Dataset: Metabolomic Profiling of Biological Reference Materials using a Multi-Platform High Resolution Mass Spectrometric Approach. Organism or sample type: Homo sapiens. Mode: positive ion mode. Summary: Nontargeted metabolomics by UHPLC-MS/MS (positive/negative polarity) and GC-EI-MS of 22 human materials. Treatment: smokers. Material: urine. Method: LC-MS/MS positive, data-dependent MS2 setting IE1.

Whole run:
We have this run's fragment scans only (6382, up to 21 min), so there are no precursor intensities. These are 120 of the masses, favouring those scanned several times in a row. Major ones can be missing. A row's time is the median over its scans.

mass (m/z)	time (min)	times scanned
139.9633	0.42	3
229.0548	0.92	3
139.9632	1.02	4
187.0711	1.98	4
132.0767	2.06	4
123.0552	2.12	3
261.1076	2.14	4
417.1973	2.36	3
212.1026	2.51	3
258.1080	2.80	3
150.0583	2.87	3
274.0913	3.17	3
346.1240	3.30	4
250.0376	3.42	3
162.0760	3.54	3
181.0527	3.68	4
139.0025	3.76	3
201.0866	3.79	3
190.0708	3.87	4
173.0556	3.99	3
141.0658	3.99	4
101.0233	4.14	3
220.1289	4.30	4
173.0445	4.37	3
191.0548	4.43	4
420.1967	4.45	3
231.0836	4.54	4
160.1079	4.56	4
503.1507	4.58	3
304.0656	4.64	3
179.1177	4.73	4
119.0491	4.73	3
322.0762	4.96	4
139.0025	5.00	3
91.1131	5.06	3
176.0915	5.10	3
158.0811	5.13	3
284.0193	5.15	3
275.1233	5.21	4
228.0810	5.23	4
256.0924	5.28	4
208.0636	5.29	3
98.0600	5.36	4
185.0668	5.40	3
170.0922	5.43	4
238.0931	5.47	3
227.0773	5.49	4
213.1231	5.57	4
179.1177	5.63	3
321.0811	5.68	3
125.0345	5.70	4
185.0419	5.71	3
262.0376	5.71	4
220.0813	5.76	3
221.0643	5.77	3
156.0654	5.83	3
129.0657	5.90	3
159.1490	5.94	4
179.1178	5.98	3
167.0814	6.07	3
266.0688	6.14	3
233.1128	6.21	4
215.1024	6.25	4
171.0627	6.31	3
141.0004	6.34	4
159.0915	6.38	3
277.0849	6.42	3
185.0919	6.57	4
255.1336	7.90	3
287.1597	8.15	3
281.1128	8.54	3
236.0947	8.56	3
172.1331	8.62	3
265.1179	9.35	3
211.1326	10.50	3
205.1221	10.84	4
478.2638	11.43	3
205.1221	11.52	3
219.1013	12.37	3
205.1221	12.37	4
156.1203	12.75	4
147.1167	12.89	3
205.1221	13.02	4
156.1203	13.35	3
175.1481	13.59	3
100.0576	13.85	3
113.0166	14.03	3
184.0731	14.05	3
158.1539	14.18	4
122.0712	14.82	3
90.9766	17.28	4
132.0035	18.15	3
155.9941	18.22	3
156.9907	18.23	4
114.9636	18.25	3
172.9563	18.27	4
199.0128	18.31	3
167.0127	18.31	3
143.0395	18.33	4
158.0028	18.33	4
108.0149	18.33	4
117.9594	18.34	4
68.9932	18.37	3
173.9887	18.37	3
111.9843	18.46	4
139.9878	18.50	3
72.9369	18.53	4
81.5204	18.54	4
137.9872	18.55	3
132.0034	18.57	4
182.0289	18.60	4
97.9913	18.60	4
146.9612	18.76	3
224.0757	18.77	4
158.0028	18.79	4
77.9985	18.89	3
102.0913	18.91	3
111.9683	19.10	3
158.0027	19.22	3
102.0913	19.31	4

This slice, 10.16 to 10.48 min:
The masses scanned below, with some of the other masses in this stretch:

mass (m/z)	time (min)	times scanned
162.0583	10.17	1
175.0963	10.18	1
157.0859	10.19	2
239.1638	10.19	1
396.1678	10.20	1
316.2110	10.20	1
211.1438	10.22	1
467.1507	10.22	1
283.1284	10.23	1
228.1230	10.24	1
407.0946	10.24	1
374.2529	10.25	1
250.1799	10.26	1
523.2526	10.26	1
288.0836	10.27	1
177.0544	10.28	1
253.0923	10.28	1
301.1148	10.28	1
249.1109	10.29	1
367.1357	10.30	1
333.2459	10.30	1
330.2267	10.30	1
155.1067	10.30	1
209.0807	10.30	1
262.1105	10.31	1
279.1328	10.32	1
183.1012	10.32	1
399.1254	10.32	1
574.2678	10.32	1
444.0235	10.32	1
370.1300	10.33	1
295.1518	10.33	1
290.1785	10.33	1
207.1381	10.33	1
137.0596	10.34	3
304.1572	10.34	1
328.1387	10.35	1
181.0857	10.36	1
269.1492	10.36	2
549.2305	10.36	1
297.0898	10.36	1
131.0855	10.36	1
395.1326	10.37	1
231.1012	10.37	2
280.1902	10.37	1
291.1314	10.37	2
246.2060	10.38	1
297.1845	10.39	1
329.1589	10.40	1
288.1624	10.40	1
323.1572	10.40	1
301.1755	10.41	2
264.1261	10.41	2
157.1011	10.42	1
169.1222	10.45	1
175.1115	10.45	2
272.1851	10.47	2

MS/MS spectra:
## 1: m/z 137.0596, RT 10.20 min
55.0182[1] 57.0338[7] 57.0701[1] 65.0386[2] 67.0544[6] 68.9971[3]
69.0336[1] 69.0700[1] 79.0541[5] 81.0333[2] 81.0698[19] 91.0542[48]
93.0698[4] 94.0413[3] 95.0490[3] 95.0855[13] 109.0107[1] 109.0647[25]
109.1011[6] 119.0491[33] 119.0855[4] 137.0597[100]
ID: The ion is C8H9O2+.
Peak formulas, by exact mass: m/z 137.0597 C8H9O2+ precursor | m/z 119.0491 C8H7O+ | m/z 109.0647 C7H9O+ | m/z 95.0490 C6H7O+ | m/z 93.0698 C7H9+ | m/z 91.0542 C7H7+ | m/z 81.0698 C6H9+ | m/z 79.0541 C6H7+ | m/z 68.9971 C3HO2+ | m/z 67.0544 C5H7+ | m/z 65.0386 C5H5+ | m/z 57.0338 C3H5O+

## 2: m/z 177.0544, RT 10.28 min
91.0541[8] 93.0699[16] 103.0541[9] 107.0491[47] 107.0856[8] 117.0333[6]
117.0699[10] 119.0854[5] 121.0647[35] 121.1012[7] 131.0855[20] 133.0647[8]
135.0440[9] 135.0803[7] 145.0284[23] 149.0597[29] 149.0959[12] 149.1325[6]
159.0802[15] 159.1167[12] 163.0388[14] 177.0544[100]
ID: The ion is C10H9O3+.
Peak formulas, by exact mass: m/z 177.0544 C10H9O3+ precursor | m/z 163.0388 C9H7O3+ | m/z 149.0597 C9H9O2+ | m/z 145.0284 C9H5O2+ | m/z 135.0440 C8H7O2+ | m/z 133.0647 C9H9O+ | m/z 121.0647 C8H9O+ | m/z 117.0333 C8H5O+ | m/z 107.0491 C7H7O+ | m/z 103.0541 C8H7+ | m/z 93.0699 C7H9+ | m/z 91.0541 C7H7+

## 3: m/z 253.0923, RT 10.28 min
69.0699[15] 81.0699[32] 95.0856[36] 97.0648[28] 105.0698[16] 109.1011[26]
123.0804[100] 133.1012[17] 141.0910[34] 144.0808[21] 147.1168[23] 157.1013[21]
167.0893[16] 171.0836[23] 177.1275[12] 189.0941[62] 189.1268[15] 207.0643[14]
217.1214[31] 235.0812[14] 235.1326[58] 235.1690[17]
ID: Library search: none. No formula scored well. Mass differences fit H2O to 235.0812.

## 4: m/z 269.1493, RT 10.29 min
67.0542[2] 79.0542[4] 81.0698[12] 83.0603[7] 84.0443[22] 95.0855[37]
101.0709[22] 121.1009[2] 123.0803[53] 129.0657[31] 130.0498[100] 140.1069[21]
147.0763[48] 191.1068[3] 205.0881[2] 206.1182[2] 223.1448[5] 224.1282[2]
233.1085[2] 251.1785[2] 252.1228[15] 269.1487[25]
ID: C13H21N2O4+; most likely C13H20N2O4 as [M+H]+. No structure assigned. Likely class: Carboxylic acids and derivatives.
Peak formulas, by exact mass: m/z 269.1487 C13H21N2O4+ precursor | m/z 252.1228 C13H18NO4+ | m/z 223.1448 C12H19N2O2+ | m/z 147.0763 C5H11N2O3+ | m/z 140.1069 C8H14NO+ | m/z 130.0498 C5H8NO3+ | m/z 129.0657 C5H9N2O2+ | m/z 123.0803 C8H11O+ | m/z 101.0709 C4H9N2O+ | m/z 95.0855 C7H11+ | m/z 84.0443 C4H6NO+ | m/z 83.0603 C4H7N2+ | m/z 81.0698 C6H9+

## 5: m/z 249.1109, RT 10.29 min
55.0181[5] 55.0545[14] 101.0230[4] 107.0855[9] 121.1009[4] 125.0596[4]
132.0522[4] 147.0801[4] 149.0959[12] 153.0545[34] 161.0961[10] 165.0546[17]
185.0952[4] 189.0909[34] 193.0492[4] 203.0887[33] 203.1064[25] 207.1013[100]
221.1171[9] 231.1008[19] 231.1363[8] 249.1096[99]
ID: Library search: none. Formula candidates: C9H18ClN4O2+ 0.16. Mass differences fit H2O to 231.1008, C2H2O to 207.1013, CH2O2 to 203.1064, C2H4O2 to 189.0909. By mass alone: 153.0545 C8H9O3+, 149.0959 C10H13O+, 107.0855 C8H11+, 55.0545 C4H7+, 55.0181 C3H3O+.

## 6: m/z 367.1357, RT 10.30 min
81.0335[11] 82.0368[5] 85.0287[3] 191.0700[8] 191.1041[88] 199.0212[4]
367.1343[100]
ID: Tentative composition C16H24NaO8+.
Peak formulas, by exact mass: m/z 367.1343 C16H24NaO8+ precursor | m/z 199.0212 C6H8NaO6+ | m/z 191.1041 C10H16NaO2+ | m/z 191.0700 C11H11O3+ | m/z 81.0335 C5H5O+

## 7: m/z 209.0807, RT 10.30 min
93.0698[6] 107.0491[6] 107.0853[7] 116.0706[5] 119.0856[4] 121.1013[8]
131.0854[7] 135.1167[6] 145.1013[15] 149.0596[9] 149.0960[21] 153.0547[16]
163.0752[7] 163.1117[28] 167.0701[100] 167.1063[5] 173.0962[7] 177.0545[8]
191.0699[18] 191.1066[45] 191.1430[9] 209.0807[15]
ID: The ion is C11H13O4+.
Peak formulas, by exact mass: m/z 209.0807 C11H13O4+ precursor | m/z 191.0699 C11H11O3+ | m/z 177.0545 C10H9O3+ | m/z 167.0701 C9H11O3+ | m/z 163.0752 C10H11O2+ | m/z 153.0547 C8H9O3+ | m/z 149.0596 C9H9O2+ | m/z 131.0854 C10H11+ | m/z 121.1013 C9H13+ | m/z 119.0856 C9H11+ | m/z 107.0853 C8H11+ | m/z 107.0491 C7H7O+ | m/z 93.0698 C7H9+

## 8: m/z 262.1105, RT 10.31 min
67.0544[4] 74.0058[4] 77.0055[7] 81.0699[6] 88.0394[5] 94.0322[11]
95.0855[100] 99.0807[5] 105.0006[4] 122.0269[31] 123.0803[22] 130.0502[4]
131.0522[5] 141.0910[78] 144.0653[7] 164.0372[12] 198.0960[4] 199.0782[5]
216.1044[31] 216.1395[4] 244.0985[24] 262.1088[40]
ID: C11H20NO4S+; most likely C11H19NO4S as [M+H]+. No structure assigned.
Peak formulas, by exact mass: m/z 262.1088 C11H20NO4S+ precursor | m/z 216.1044 C10H18NO2S+ | m/z 199.0782 C10H15O2S+ | m/z 164.0372 C5H10NO3S+ | m/z 144.0653 C6H10NO3+ | m/z 141.0910 C8H13O2+ | m/z 131.0522 C6H11OS+ | m/z 130.0502 C5H8NO3+ | m/z 123.0803 C8H11O+ | m/z 122.0269 C3H8NO2S+ | m/z 105.0006 C3H5O2S+ | m/z 99.0807 C6H11O+ | m/z 95.0855 C7H11+ | m/z 94.0322 C2H8NOS+ | m/z 88.0394 C3H6NO2+ | m/z 81.0699 C6H9+ | m/z 77.0055 C2H5OS+ | m/z 74.0058 C2H4NS+ | m/z 67.0544 C5H7+

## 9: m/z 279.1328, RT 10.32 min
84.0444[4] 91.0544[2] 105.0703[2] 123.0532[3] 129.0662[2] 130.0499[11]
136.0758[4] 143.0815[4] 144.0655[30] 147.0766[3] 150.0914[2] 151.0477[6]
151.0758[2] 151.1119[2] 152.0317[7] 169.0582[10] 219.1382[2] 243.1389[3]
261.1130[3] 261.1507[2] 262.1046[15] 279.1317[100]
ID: C12H20N2NaO4+; most likely C12H20N2O4 as [M+Na]+. No structure assigned.
Peak formulas, by exact mass: m/z 279.1317 C12H20N2NaO4+ precursor | m/z 262.1046 C12H17NNaO4+ | m/z 169.0582 C5H10N2NaO3+ | m/z 152.0317 C5H7NNaO3+ | m/z 151.1119 C10H15O+ | m/z 151.0758 C9H11O2+ | m/z 151.0477 C5H8N2NaO2+ | m/z 150.0914 C9H12NO+ | m/z 147.0766 C5H11N2O3+ | m/z 144.0655 C6H10NO3+ | m/z 143.0815 C6H11N2O2+ | m/z 136.0758 C8H10NO+ | m/z 130.0499 C5H8NO3+ | m/z 129.0662 C5H9N2O2+ | m/z 123.0532 C4H8N2NaO+ | m/z 105.0703 C8H9+ | m/z 91.0544 C7H7+ | m/z 84.0444 C4H6NO+

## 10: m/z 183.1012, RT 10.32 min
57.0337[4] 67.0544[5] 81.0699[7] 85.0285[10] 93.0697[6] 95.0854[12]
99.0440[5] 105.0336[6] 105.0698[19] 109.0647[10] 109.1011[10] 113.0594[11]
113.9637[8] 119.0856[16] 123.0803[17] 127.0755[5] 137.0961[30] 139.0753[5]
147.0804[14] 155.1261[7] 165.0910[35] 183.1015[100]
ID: The ion is C10H15O3+.
Peak formulas, by exact mass: m/z 183.1015 C10H15O3+ precursor | m/z 165.0910 C10H13O2+ | m/z 147.0804 C10H11O+ | m/z 139.0753 C8H11O2+ | m/z 137.0961 C9H13O+ | m/z 127.0755 C7H11O2+ | m/z 123.0803 C8H11O+ | m/z 119.0856 C9H11+ | m/z 113.0594 C6H9O2+ | m/z 109.1011 C8H13+ | m/z 109.0647 C7H9O+ | m/z 105.0698 C8H9+ | m/z 105.0336 C7H5O+ | m/z 99.0440 C5H7O2+ | m/z 95.0854 C7H11+ | m/z 93.0697 C7H9+ | m/z 85.0285 C4H5O2+ | m/z 81.0699 C6H9+ | m/z 67.0544 C5H7+ | m/z 57.0337 C3H5O+

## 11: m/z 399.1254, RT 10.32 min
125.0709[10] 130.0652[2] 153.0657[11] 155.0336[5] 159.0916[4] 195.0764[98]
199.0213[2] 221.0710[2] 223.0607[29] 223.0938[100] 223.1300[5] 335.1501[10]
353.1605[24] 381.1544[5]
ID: Tentative composition C16H24NaO10+.

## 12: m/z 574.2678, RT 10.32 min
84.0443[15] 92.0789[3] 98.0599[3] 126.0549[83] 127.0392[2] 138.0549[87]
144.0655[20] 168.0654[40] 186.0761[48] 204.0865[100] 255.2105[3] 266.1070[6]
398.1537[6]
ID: Tentative composition C27H44NO10S+.
Peak formulas, by exact mass: m/z 204.0865 C8H14NO5+ | m/z 186.0761 C8H12NO4+ | m/z 168.0654 C8H10NO3+ | m/z 144.0655 C6H10NO3+ | m/z 138.0549 C7H8NO2+ | m/z 126.0549 C6H8NO2+ | m/z 84.0443 C4H6NO+

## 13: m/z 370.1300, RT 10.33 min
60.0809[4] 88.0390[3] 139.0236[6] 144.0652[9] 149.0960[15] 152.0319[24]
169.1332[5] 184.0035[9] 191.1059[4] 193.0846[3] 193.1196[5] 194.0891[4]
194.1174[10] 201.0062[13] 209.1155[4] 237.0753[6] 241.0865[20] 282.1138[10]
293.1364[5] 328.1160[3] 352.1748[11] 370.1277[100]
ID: Tentative composition C15H25NNaO6S+. This ion alone may not settle the call.
Peak formulas, by exact mass: m/z 370.1277 C15H25NNaO6S+ precursor | m/z 293.1364 C14H22NaO5+ | m/z 282.1138 C12H21NNaO3S+ | m/z 241.0865 C10H18NaO3S+ | m/z 237.0753 C12H13O5+ | m/z 209.1155 C10H18NaO3+ | m/z 194.1174 C11H16NO2+ | m/z 193.1196 C10H18NaO2+ | m/z 191.1059 C12H15O2+ | m/z 152.0319 C5H7NNaO3+ | m/z 149.0960 C10H13O+ | m/z 144.0652 C6H10NO3+ | m/z 139.0236 C3H7O6+ | m/z 88.0390 C3H6NO2+ | m/z 60.0809 C3H10N+

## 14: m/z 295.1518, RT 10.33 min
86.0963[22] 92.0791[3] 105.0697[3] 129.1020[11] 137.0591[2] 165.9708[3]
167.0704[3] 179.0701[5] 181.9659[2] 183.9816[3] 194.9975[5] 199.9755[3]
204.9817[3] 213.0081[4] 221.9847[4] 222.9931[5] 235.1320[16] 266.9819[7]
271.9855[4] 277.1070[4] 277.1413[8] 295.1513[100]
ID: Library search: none. Formula candidates: C12H19N6O3+ 0.10. Mass differences fit H2O to 277.1413, C2H4O2 to 235.1320. By mass alone: 129.1020 C6H13N2O+, 105.0697 C8H9+, 86.0963 C5H12N+.

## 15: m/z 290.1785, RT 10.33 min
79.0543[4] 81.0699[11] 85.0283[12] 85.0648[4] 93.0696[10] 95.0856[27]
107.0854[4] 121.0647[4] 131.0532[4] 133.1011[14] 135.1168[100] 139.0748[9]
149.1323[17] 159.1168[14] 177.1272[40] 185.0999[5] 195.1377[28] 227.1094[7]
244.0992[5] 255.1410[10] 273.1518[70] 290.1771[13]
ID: C14H28NO3S+; most likely C14H24O3S as [M+NH4]+. No structure assigned.
Peak formulas, by exact mass: m/z 290.1771 C14H28NO3S+ precursor | m/z 273.1518 C14H25O3S+ | m/z 255.1410 C14H23O2S+ | m/z 227.1094 C12H19O2S+ | m/z 195.1377 C12H19O2+ | m/z 185.0999 C10H17OS+ | m/z 177.1272 C12H17O+ | m/z 159.1168 C12H15+ | m/z 149.1323 C11H17+ | m/z 139.0748 C8H11O2+ | m/z 135.1168 C10H15+ | m/z 133.1011 C10H13+ | m/z 131.0532 C6H11OS+ | m/z 121.0647 C8H9O+ | m/z 95.0856 C7H11+ | m/z 93.0696 C7H9+ | m/z 85.0648 C5H9O+ | m/z 85.0283 C4H5O2+ | m/z 81.0699 C6H9+ | m/z 79.0543 C6H7+

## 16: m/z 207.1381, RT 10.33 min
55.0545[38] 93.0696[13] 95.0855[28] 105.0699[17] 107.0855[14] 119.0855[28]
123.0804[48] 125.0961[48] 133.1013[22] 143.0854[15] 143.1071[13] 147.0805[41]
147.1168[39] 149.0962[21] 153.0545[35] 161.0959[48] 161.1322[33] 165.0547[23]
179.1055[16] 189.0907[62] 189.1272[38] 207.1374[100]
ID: The ion is C13H19O2+.
Peak formulas, by exact mass: m/z 207.1374 C13H19O2+ precursor | m/z 189.1272 C13H17O+ | m/z 161.1322 C12H17+ | m/z 161.0959 C11H13O+ | m/z 149.0962 C10H13O+ | m/z 147.1168 C11H15+ | m/z 147.0805 C10H11O+ | m/z 143.1071 C8H15O2+ | m/z 143.0854 C11H11+ | m/z 133.1013 C10H13+ | m/z 125.0961 C8H13O+ | m/z 123.0804 C8H11O+ | m/z 119.0855 C9H11+ | m/z 107.0855 C8H11+ | m/z 105.0699 C8H9+ | m/z 95.0855 C7H11+ | m/z 93.0696 C7H9+ | m/z 55.0545 C4H7+

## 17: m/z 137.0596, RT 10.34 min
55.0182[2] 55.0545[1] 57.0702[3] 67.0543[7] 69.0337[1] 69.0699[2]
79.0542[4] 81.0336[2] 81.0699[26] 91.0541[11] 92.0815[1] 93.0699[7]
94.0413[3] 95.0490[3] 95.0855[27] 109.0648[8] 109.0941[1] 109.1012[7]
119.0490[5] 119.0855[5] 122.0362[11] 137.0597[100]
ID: The ion is C8H9O2+. May be an in-source fragment.
Peak formulas, by exact mass: m/z 137.0597 C8H9O2+ precursor | m/z 122.0362 C7H6O2+• | m/z 119.0490 C8H7O+ | m/z 109.0648 C7H9O+ | m/z 95.0490 C6H7O+ | m/z 94.0413 C6H6O+• | m/z 93.0699 C7H9+ | m/z 91.0541 C7H7+ | m/z 81.0699 C6H9+ | m/z 81.0336 C5H5O+ | m/z 79.0542 C6H7+ | m/z 69.0337 C4H5O+ | m/z 67.0543 C5H7+ | m/z 55.0545 C4H7+ | m/z 55.0182 C3H3O+

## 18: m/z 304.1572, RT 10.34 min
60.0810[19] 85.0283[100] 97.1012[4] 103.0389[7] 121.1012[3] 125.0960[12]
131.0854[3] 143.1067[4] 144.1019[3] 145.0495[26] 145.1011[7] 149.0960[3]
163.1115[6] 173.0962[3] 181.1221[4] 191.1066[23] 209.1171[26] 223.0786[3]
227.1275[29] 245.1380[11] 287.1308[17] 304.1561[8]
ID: Tentative composition C14H26NO4S+.
Peak formulas, by exact mass: m/z 304.1561 C14H26NO4S+ precursor | m/z 287.1308 C14H23O4S+ | m/z 227.1275 C12H19O4+ | m/z 209.1171 C12H17O3+ | m/z 191.1066 C12H15O2+ | m/z 163.1115 C11H15O+ | m/z 145.1011 C11H13+ | m/z 145.0495 C6H9O4+ | m/z 143.1067 C8H15O2+ | m/z 125.0960 C8H13O+ | m/z 103.0389 C4H7O3+ | m/z 85.0283 C4H5O2+ | m/z 60.0810 C3H10N+

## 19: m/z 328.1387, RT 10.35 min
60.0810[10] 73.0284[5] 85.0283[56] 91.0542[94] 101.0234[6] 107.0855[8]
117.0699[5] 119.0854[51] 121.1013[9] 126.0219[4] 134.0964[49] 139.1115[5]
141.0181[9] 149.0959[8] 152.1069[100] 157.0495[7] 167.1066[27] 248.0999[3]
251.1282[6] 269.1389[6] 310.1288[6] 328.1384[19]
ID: C15H22NO7+; most likely C15H21NO7 as [M+H]+. No structure assigned.
Peak formulas, by exact mass: m/z 328.1384 C15H22NO7+ precursor | m/z 310.1288 C15H20NO6+ | m/z 269.1389 C14H21O5+ | m/z 251.1282 C14H19O4+ | m/z 167.1066 C10H15O2+ | m/z 157.0495 C7H9O4+ | m/z 152.1069 C9H14NO+ | m/z 149.0959 C10H13O+ | m/z 141.0181 C6H5O4+ | m/z 139.1115 C9H15O+ | m/z 134.0964 C9H12N+ | m/z 121.1013 C9H13+ | m/z 119.0854 C9H11+ | m/z 117.0699 C9H9+ | m/z 107.0855 C8H11+ | m/z 101.0234 C4H5O3+ | m/z 91.0542 C7H7+ | m/z 85.0283 C4H5O2+ | m/z 73.0284 C3H5O2+ | m/z 60.0810 C3H10N+
Ranked candidates for C15H21NO7 [M+H]+: CC(Cc1ccccc1)NOC1OC(C(=O)O)C(O)C(O)C1O (in silico) 0.19 | not listed 0.81

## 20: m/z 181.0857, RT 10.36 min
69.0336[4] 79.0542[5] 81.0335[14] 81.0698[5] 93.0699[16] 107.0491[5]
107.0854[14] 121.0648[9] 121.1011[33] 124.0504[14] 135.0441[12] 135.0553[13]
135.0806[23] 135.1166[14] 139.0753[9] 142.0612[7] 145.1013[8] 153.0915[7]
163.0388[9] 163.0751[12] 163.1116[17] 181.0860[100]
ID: C10H13O3+; most likely C10H12O3 as [M+H]+. No structure assigned.
Peak formulas, by exact mass: m/z 181.0860 C10H13O3+ precursor | m/z 163.0751 C10H11O2+ | m/z 153.0915 C9H13O2+ | m/z 139.0753 C8H11O2+ | m/z 135.0806 C9H11O+ | m/z 135.0441 C8H7O2+ | m/z 121.0648 C8H9O+ | m/z 107.0854 C8H11+ | m/z 107.0491 C7H7O+ | m/z 93.0699 C7H9+ | m/z 81.0698 C6H9+ | m/z 81.0335 C5H5O+ | m/z 79.0542 C6H7+ | m/z 69.0336 C4H5O+

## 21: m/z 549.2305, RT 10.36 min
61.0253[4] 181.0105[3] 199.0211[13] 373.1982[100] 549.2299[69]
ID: C26H38NaO11+; most likely C26H38O11 as [M+Na]+. No structure assigned.
Peak formulas, by exact mass: m/z 549.2299 C26H38NaO11+ precursor | m/z 373.1982 C20H30NaO5+ | m/z 199.0211 C6H8NaO6+
Ranked candidates for C26H38O11 [M+Na]+: CC12CCC(OC3OC(C(=O)O)C(O)C(O)C3O)CC1CCC1C2C(=O)CC2(C)C1CCC2(O)C(=O)O 0.48 | CC12CC(=O)C(OC3OC(C(=O)O)C(O)C(O)C3O)CC1CCC1C2CCC2(C)C1CCC2(O)C(=O)O 0.07 | not listed 0.45

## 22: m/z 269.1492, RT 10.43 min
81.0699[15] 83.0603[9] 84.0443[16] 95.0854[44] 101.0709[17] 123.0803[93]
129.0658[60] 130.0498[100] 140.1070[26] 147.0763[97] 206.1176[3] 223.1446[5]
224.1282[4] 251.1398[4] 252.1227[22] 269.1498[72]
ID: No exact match. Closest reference: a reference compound, CCCCC=CC(=O)NC(CCC(N)=O)C(=O)O ([M+H]+ 257.1496), shifted by +12.0000 (+C). 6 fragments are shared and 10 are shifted. Likely C13H20N2O4, observed as [M+H]+.
Peak formulas, by exact mass: m/z 269.1498 C13H21N2O4+ precursor | m/z 252.1227 C13H18NO4+ | m/z 251.1398 C13H19N2O3+ | m/z 224.1282 C12H18NO3+ | m/z 223.1446 C12H19N2O2+ | m/z 206.1176 C12H16NO2+ | m/z 147.0763 C5H11N2O3+ | m/z 140.1070 C8H14NO+ | m/z 130.0498 C5H8NO3+ | m/z 129.0658 C5H9N2O2+ | m/z 123.0803 C8H11O+ | m/z 101.0709 C4H9N2O+ | m/z 95.0854 C7H11+ | m/z 84.0443 C4H6NO+ | m/z 83.0603 C4H7N2+ | m/z 81.0699 C6H9+

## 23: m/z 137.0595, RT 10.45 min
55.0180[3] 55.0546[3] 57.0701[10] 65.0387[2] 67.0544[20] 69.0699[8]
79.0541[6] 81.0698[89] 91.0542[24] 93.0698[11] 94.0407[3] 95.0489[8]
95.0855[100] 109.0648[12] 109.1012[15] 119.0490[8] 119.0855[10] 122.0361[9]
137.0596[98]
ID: The ion is C8H9O2+. May be an in-source fragment.
Peak formulas, by exact mass: m/z 137.0596 C8H9O2+ precursor | m/z 119.0490 C8H7O+ | m/z 109.0648 C7H9O+ | m/z 95.0489 C6H7O+ | m/z 93.0698 C7H9+ | m/z 91.0542 C7H7+ | m/z 81.0698 C6H9+ | m/z 79.0541 C6H7+ | m/z 67.0544 C5H7+

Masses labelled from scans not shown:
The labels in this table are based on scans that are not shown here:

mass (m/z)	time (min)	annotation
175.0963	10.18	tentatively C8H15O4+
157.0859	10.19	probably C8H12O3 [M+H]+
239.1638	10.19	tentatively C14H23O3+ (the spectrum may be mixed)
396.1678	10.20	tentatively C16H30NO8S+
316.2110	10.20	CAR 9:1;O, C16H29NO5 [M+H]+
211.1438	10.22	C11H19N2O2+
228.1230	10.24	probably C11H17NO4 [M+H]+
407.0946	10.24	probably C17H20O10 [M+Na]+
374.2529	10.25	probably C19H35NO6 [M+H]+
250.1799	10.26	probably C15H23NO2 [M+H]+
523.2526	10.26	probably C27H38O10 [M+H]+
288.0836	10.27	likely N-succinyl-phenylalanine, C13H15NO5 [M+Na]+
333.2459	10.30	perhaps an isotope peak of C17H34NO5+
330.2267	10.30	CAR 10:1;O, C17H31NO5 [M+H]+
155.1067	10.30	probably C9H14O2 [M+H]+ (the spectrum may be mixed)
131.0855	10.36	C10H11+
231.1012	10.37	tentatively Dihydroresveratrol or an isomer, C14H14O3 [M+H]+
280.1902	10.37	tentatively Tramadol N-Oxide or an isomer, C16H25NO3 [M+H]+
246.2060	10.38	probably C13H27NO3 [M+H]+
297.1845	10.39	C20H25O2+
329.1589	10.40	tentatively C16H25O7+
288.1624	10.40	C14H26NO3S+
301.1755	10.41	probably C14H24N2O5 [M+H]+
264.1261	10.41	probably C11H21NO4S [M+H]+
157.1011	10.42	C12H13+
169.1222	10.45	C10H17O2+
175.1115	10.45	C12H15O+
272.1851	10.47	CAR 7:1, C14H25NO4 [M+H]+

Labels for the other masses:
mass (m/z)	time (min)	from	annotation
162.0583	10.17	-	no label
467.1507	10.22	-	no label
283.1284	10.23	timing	probably [M+NH4]+ of the molecule that gives 288.0836 (likely N-succinyl-phenylalanine)
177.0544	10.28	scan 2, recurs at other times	C10H9O3+ (perhaps background, or a peak's tail)
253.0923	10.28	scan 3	no label
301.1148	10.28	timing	probably [M+2Na-H]+ of the molecule that gives 279.1328 (C12H20N2O4)
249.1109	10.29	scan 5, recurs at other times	no label (perhaps background, or a peak's tail)
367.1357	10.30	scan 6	tentatively C16H24NaO8+
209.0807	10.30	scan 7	C11H13O4+
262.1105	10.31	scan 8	probably C11H19NO4S [M+H]+
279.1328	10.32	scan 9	probably C12H20N2O4 [M+Na]+
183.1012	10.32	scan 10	C10H15O3+
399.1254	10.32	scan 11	tentatively C16H24NaO10+
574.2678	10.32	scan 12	tentatively C27H44NO10S+
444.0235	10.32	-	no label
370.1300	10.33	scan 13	tentatively C15H25NNaO6S+
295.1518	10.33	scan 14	no label
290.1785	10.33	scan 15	probably C14H24O3S [M+NH4]+
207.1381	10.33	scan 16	C13H19O2+
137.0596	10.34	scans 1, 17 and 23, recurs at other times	C8H9O2+ (perhaps background, or a peak's tail)
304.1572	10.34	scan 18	tentatively C14H26NO4S+
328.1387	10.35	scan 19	probably C15H21NO7 [M+H]+
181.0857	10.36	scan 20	probably C10H12O3 [M+H]+
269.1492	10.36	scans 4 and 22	probably C13H20N2O4 [M+H]+
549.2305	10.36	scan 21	probably C26H38O11 [M+Na]+
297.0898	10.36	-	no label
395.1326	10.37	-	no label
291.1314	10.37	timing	probably [M+Na]+ of the molecule that gives 269.1492 (C13H20N2O4)
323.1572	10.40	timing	probably [M+Na]+ of the molecule that gives 301.1755 (C14H24N2O5)

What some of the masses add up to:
- At 10.27 min, 2 masses probably come from one molecule, likely N-succinyl-phenylalanine (C13H15NO5): 288.0836 [M+Na]+ and 283.1284 [M+NH4]+.
- At 10.32 min, 2 masses probably come from one molecule, C12H20N2O4: 279.1328 [M+Na]+ and 301.1148 [M+2Na-H]+.
- At 10.36 min, 2 masses probably come from one molecule, C13H20N2O4: 269.1492 [M+H]+ and 291.1314 [M+Na]+.
- At 10.41 min, 2 masses probably come from one molecule, C14H24N2O5: 301.1755 [M+H]+ and 323.1572 [M+Na]+.